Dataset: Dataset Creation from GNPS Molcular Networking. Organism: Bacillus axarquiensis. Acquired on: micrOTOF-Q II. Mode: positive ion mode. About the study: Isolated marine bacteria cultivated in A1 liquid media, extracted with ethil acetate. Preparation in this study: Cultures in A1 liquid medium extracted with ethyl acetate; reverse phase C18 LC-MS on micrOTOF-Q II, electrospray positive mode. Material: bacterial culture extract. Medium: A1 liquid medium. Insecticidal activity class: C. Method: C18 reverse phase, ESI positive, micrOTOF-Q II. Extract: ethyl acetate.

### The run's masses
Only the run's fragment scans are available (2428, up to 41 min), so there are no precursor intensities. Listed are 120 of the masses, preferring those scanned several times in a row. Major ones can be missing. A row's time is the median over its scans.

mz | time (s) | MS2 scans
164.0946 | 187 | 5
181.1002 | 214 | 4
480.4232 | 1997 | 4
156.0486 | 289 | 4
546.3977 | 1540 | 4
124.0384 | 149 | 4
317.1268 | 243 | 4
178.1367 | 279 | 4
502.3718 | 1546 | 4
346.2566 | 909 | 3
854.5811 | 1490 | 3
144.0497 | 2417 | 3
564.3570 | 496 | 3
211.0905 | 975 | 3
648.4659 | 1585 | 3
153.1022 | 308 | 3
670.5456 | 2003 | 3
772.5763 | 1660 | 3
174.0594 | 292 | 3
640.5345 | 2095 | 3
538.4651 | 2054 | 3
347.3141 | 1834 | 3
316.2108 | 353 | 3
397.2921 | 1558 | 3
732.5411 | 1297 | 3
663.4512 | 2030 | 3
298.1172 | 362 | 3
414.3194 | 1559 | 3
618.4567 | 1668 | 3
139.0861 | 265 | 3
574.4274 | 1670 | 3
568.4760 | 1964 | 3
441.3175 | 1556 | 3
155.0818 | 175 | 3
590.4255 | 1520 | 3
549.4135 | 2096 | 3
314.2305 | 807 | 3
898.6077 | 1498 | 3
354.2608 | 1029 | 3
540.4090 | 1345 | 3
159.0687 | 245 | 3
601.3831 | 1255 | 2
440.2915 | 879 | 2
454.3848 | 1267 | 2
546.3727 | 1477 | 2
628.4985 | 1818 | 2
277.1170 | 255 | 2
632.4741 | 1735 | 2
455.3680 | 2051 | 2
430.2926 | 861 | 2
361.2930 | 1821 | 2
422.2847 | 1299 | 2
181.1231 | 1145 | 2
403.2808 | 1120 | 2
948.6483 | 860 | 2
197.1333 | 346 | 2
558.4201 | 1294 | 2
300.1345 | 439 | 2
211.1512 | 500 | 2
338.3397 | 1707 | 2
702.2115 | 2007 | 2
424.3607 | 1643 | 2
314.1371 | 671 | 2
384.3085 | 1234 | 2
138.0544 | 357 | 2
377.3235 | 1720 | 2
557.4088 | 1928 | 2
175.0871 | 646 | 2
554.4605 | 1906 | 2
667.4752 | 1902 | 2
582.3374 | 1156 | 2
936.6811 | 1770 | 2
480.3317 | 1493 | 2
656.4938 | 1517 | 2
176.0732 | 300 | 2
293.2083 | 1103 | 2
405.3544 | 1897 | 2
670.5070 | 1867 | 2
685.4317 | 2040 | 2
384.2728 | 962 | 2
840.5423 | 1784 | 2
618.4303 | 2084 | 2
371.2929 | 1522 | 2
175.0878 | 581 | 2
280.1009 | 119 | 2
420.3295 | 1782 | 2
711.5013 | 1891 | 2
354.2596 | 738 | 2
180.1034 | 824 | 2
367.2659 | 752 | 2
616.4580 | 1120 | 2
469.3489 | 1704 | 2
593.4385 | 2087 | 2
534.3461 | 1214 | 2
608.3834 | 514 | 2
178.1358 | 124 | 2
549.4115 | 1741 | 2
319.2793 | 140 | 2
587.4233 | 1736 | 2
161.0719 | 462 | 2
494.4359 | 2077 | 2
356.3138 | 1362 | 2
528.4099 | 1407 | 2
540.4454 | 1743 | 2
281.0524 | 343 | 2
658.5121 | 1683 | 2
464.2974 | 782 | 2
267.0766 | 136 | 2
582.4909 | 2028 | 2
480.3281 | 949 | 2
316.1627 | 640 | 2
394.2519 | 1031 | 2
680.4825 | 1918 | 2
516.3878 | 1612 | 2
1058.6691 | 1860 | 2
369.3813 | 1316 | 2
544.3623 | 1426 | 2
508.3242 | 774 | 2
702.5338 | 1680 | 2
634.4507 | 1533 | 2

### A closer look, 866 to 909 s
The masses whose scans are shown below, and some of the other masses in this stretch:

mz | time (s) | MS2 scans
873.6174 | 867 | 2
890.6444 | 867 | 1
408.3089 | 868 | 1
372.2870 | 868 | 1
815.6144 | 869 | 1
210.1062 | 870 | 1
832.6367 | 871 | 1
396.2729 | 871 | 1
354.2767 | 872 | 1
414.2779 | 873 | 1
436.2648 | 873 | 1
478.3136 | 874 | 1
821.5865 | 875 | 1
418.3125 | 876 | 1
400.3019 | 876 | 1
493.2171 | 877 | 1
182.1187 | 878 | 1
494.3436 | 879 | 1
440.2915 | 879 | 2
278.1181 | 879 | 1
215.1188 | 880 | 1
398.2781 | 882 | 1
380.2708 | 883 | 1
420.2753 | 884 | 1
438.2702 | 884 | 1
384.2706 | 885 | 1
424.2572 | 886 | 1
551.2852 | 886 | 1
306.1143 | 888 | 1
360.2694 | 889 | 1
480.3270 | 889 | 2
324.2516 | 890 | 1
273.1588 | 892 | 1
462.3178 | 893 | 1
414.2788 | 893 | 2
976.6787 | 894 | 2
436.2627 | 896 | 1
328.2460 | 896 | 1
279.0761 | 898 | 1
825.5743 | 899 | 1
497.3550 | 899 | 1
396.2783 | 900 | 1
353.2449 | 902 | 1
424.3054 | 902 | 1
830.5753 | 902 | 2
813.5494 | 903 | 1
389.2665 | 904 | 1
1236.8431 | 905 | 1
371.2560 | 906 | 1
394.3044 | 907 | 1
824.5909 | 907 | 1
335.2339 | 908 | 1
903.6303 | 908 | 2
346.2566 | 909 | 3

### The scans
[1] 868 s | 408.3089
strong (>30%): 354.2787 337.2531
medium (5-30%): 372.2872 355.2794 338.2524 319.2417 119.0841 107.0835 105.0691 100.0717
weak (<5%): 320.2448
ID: Fragment formulas: 354.2787 C24H36NO+, 337.2531 C24H33O+. Composition C24H42NO4+; not identified further. Likely class: Steroids and steroid derivatives.

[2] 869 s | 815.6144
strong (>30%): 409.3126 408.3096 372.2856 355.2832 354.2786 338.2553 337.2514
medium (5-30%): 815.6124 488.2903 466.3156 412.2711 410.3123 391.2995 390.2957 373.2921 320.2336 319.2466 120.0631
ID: Assigned ions: 408.3096 C24H42NO4+, 354.2786 C24H36NO+, 337.2514 C24H33O+. Composition C48H83N2O8+; not identified further.

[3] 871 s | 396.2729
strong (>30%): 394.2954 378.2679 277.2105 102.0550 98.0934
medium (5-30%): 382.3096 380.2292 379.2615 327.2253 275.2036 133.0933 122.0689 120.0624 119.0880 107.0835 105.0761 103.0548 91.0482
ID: Best ion formula, uncertain: C22H38NO5+.

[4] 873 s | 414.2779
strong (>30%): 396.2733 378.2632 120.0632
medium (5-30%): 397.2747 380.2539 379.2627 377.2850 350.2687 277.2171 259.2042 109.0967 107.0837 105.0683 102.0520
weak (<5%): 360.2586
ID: Best ion formula, uncertain: C22H40NO6+. Another ion of the same compound would help confirm this.

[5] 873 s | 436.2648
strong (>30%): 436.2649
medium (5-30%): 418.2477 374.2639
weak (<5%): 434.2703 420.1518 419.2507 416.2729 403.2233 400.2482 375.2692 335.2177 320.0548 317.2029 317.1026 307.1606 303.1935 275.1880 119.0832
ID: Best ion formula, uncertain: C22H39NNaO6+.

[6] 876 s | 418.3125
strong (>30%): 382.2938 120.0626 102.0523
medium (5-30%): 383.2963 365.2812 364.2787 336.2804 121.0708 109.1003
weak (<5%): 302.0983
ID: Losses from the precursor: 2 H2O to 382.2938, 3 H2O to 364.2787. Ion C22H44NO6+, likely [M+H]+ of C22H43NO6; structure open.

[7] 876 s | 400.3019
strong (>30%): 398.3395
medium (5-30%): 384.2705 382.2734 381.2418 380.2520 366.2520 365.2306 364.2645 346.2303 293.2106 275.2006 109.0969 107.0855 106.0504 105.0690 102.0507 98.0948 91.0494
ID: Best ion formula, uncertain: C22H42NO5+. Another ion of the same compound would help confirm this.

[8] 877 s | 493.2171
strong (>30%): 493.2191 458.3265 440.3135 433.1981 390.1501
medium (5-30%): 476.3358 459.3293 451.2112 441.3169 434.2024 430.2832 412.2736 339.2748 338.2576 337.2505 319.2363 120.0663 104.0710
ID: Losses from the precursor: C2H4O2 to 433.1981. Small ions: 104.0710 C4H10NO2+. No formula scored well. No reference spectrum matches.

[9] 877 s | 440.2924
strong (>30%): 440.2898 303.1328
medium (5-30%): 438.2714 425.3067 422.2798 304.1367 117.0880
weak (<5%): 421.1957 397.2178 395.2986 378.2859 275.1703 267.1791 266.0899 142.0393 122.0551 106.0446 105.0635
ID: Elutes with scan 6, and the two masses fit one molecule, C22H43NO6, as [M+H]+ there and [M+Na]+ here. Without that clue: Losses from the precursor: H2O to 422.2798. Small ions: 105.0635 C3H9N2O2+. No formula scored well. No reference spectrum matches.

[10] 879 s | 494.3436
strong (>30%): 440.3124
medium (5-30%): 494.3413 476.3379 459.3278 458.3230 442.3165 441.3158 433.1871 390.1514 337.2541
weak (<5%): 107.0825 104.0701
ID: Fragments: 476.3379 C28H46NO5+, 458.3230 C28H44NO4+, 440.3124 C28H42NO3+, 337.2541 C17H37O6+. Ion C28H48NO6+, likely [M+H]+ of C28H47NO6; structure open.
Ranked candidates for C28H47NO6 [M+H]+:
- CCOC(=O)CNC(=O)CCC(C)C1CCC2C3C(O)CC4CC(O)CCC4(C)C3CC(O)C12C, p=0.21
- something else, p=0.79

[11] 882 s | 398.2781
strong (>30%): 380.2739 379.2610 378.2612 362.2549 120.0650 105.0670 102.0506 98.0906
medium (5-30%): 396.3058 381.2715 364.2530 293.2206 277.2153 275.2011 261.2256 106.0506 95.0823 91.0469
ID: Losses from the precursor: 2 H2O to 362.2549. No formula scored well. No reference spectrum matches.

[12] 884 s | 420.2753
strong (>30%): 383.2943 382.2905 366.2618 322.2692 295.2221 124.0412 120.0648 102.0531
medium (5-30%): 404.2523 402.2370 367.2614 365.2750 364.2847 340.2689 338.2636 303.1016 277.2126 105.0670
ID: Small ions: 120.0648 C4H10NO3+, 102.0531 C4H8NO2+. No formula scored well. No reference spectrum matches.

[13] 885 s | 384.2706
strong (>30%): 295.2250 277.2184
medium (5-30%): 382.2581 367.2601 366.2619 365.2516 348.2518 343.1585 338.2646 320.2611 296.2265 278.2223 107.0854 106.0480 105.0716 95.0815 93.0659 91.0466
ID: Losses from the precursor: H2O to 366.2619, 2 H2O to 348.2518, CH2O2 to 338.2646. Best ion formula, uncertain: C21H38NO5+.

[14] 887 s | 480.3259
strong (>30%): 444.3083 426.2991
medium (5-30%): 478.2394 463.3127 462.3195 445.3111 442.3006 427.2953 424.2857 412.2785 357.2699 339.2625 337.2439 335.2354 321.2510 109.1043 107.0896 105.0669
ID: Losses from the precursor: H2O to 462.3195, 2 H2O to 444.3083. Ion C27H46NO6+, likely [M+H]+ of C27H45NO6; structure open. This scan alone may not settle the call.

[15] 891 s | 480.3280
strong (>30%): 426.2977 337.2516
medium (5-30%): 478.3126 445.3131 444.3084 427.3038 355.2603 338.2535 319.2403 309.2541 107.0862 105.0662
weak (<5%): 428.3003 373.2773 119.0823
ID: Ion C27H46NO6+, likely [M+H]+ of C27H45NO6; structure open. Likely class: Steroids and steroid derivatives.

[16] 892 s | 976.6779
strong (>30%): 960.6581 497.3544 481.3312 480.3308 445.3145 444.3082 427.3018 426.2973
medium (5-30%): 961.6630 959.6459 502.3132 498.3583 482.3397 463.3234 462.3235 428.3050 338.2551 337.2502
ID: Comes out with scan 14, and together they fit one molecule, C27H45NO6, as [M+H]+ there and [2M+NH4]+ here. The ion is then C54H94N3O12+.

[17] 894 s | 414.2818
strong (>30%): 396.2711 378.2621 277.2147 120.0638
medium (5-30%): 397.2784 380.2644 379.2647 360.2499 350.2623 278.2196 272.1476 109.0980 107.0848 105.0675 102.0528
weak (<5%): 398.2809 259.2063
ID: Losses from the precursor: H2O to 396.2711, 2 H2O to 378.2621. Best ion formula, uncertain: C22H40NO6+. Another ion of the same compound would help confirm this.

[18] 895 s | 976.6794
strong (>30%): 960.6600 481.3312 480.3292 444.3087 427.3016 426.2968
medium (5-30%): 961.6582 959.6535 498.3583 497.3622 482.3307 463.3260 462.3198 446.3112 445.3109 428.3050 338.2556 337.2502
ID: Comes out with scan 14, and together they fit one molecule, C27H45NO6, as [M+H]+ there and [2M+NH4]+ here. The ion is then C54H94N3O12+.

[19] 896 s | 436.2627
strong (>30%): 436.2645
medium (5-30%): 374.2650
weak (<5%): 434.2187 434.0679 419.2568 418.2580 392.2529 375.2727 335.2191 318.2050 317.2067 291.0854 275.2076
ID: Ion C22H39NNaO6+, likely [M+Na]+ of C22H39NO6; structure open.

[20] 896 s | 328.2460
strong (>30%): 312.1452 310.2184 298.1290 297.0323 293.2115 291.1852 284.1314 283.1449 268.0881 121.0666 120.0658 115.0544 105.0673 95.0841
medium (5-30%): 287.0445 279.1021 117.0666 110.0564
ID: Losses from the precursor: H2O + NH3 to 293.2115. Peaks explained: 293.2115 C18H29O3+, 95.0841 C7H11+. Best ion formula, uncertain: C18H34NO4+. Much of the strong signal is not assigned to this ion.

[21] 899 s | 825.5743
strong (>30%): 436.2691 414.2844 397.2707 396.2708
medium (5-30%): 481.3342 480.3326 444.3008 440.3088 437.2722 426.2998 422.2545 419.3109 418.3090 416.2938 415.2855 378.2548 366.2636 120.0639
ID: Small ions: 120.0639 C4H10NO3+. No formula scored well. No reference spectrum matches.

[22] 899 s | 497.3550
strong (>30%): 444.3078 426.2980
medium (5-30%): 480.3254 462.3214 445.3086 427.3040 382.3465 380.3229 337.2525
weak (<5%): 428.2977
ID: Losses from the precursor: NH3 to 480.3254, H2O + NH3 to 462.3214. Likely Ala-CA, CC(NC(=O)CCC(C)C1CCC2C3C(O)CC4CC(O)CCC4(C)C3CC(O)C12C)C(=O)O or a close isomer (C27H45NO6, [M+NH4]+).

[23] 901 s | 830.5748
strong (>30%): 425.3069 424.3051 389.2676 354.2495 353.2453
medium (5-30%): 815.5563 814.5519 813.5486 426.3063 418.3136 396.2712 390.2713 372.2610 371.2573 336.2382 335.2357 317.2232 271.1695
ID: Composition C48H80NO10+; not identified further. Another ion of the same compound would help confirm this.

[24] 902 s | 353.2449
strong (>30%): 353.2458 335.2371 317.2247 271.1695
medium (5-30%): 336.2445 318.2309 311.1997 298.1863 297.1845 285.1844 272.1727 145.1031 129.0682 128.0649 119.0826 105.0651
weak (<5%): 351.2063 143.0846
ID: Peaks explained: 335.2371 C24H31O+, 317.2247 C24H29+, 297.1845 C20H25O2+, 285.1844 C19H25O2+, 271.1695 C18H23O2+, 129.0682 C10H9+. Composition C24H33O2+; not identified further.

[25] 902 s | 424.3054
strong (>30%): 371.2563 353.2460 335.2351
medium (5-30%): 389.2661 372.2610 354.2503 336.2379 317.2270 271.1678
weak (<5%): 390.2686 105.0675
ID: Losses from the precursor: H2O + NH3 to 389.2661. Peaks explained: 389.2661 C24H37O4+, 371.2563 C24H35O3+, 353.2460 C24H33O2+, 335.2351 C24H31O+. Likely 7-Ketodeoxycholic acid, CC(CCC(=O)O)C1CCC2C3C(=O)CC4CC(O)CCC4(C)C3CC(O)C12C or a close isomer (C24H38O5, [M+NH4]+).
Ranked candidates for C24H38O5 [M+NH4]+:
- 7-Ketodeoxycholic acid, CC(CCC(=O)O)C1CCC2C3C(=O)CC4CC(O)CCC4(C)C3CC(O)C12C, p=0.47
- something else, p=0.53

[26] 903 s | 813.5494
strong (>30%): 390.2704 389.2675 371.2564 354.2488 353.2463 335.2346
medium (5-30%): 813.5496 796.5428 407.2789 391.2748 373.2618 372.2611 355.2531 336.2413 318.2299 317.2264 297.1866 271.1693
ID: Elutes with scan 25, and the two masses fit one molecule, C24H38O5, as [M+NH4]+ there and [2M+H]+ here. So this ion is probably C48H77O10+.

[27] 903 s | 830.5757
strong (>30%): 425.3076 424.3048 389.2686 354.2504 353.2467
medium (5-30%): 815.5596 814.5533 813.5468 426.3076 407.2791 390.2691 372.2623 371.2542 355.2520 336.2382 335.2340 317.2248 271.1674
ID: Elutes with scan 25, and together they fit one molecule, C24H38O5, as [M+NH4]+ there and [2M+NH4]+ here. So this ion is probably C48H80NO10+.

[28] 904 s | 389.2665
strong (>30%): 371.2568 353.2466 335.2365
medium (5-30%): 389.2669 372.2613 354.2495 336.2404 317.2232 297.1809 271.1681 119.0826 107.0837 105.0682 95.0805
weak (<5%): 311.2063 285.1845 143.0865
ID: Elutes with scan 25, and together they fit one molecule, C24H38O5, as [M+NH4]+ there and [M+H-H2O]+ here. That would make the ion C24H37O4+.

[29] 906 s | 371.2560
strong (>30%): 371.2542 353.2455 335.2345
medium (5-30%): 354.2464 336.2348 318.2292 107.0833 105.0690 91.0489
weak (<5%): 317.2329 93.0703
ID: Elutes with scan 25, and the two masses fit one molecule, C24H38O5, as [M+NH4]+ there and [M+H-2H2O]+ here. The ion is then C24H35O3+.

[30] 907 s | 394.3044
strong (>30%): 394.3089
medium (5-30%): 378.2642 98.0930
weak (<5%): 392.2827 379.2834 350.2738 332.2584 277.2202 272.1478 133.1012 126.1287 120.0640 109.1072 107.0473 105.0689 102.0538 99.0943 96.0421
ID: Small ions: 126.1287 C8H16N+, 120.0640 C4H10NO3+, 102.0538 C4H8NO2+. No formula scored well. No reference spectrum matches.

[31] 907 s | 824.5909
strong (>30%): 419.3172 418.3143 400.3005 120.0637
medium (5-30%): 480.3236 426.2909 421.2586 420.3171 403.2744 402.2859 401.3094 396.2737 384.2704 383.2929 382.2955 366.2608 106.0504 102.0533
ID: Small ions: 120.0637 C4H10NO3+, 102.0533 C4H8NO2+. No formula scored well. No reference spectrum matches.

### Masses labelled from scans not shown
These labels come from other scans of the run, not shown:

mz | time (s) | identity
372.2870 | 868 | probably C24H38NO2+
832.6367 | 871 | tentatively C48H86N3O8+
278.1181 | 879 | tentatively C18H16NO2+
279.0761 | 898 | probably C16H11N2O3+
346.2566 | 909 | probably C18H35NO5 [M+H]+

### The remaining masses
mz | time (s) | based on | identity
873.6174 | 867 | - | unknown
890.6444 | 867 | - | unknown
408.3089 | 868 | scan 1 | C24H42NO4+
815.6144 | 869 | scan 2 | C48H83N2O8+
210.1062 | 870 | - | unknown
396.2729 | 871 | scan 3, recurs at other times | tentatively C22H38NO5+ (perhaps background, or a peak's tail)
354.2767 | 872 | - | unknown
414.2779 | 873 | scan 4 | tentatively C22H40NO6+
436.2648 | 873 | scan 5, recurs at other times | tentatively C22H39NNaO6+ (perhaps background, or a peak's tail)
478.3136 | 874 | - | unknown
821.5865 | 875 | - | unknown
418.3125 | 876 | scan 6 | probably C22H43NO6 [M+H]+
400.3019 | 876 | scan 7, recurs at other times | tentatively C22H42NO5+ (perhaps background, or a peak's tail)
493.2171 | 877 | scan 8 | unknown
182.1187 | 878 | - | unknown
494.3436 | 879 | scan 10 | probably C28H47NO6 [M+H]+
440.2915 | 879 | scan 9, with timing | probably [M+Na]+ of the molecule that gives 418.3125 (C22H43NO6)
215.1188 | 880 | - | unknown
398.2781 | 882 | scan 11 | unknown
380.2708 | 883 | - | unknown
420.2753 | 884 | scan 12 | unknown
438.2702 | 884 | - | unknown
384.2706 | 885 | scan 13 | tentatively C21H38NO5+
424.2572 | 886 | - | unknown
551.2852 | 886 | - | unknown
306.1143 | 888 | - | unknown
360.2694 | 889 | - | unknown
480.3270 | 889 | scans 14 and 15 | probably C27H45NO6 [M+H]+
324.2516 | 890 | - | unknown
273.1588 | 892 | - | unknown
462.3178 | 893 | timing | probably [M+H-H2O]+ of the molecule that gives 480.3270 (C27H45NO6)
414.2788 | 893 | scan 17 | tentatively C22H40NO6+
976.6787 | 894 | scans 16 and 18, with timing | probably [2M+NH4]+ of the molecule that gives 480.3270 (C27H45NO6)
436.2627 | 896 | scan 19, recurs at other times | probably C22H39NO6 [M+Na]+ (perhaps background, or a peak's tail)
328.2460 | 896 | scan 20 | tentatively C18H34NO4+ (the spectrum may be mixed)
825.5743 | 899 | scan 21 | unknown
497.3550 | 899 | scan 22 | likely Ala-CA or an isomer, C27H45NO6 [M+NH4]+
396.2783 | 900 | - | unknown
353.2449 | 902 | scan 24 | C24H33O2+
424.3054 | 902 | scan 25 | likely 7-Ketodeoxycholic acid or an isomer, C24H38O5 [M+NH4]+
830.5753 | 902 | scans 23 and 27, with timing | probably [2M+NH4]+ of the molecule that gives 424.3054 (likely 7-Ketodeoxycholic acid or an isomer)
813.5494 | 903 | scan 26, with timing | probably [2M+H]+ of the molecule that gives 424.3054 (likely 7-Ketodeoxycholic acid or an isomer)
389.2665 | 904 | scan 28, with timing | probably [M+H-H2O]+ of the molecule that gives 424.3054 (likely 7-Ketodeoxycholic acid or an isomer)
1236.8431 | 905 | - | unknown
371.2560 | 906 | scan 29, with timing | probably [M+H-2H2O]+ of the molecule that gives 424.3054 (likely 7-Ketodeoxycholic acid or an isomer)
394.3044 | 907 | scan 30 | unknown
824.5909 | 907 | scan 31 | unknown
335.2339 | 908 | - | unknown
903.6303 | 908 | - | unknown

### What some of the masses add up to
- At 876 s, 2 masses probably come from one molecule, C22H43NO6: 418.3125 [M+H]+ and 440.2915 [M+Na]+.
- At 889 s, 3 masses probably come from one molecule, C27H45NO6: 480.3270 [M+H]+, 462.3178 [M+H-H2O]+ and 976.6787 [2M+NH4]+.
- At 902 s, 5 masses probably come from one molecule, likely 7-Ketodeoxycholic acid or an isomer (C24H38O5): 424.3054 [M+NH4]+, 389.2665 [M+H-H2O]+, 371.2560 [M+H-2H2O]+, 813.5494 [2M+H]+ and 830.5753 [2M+NH4]+.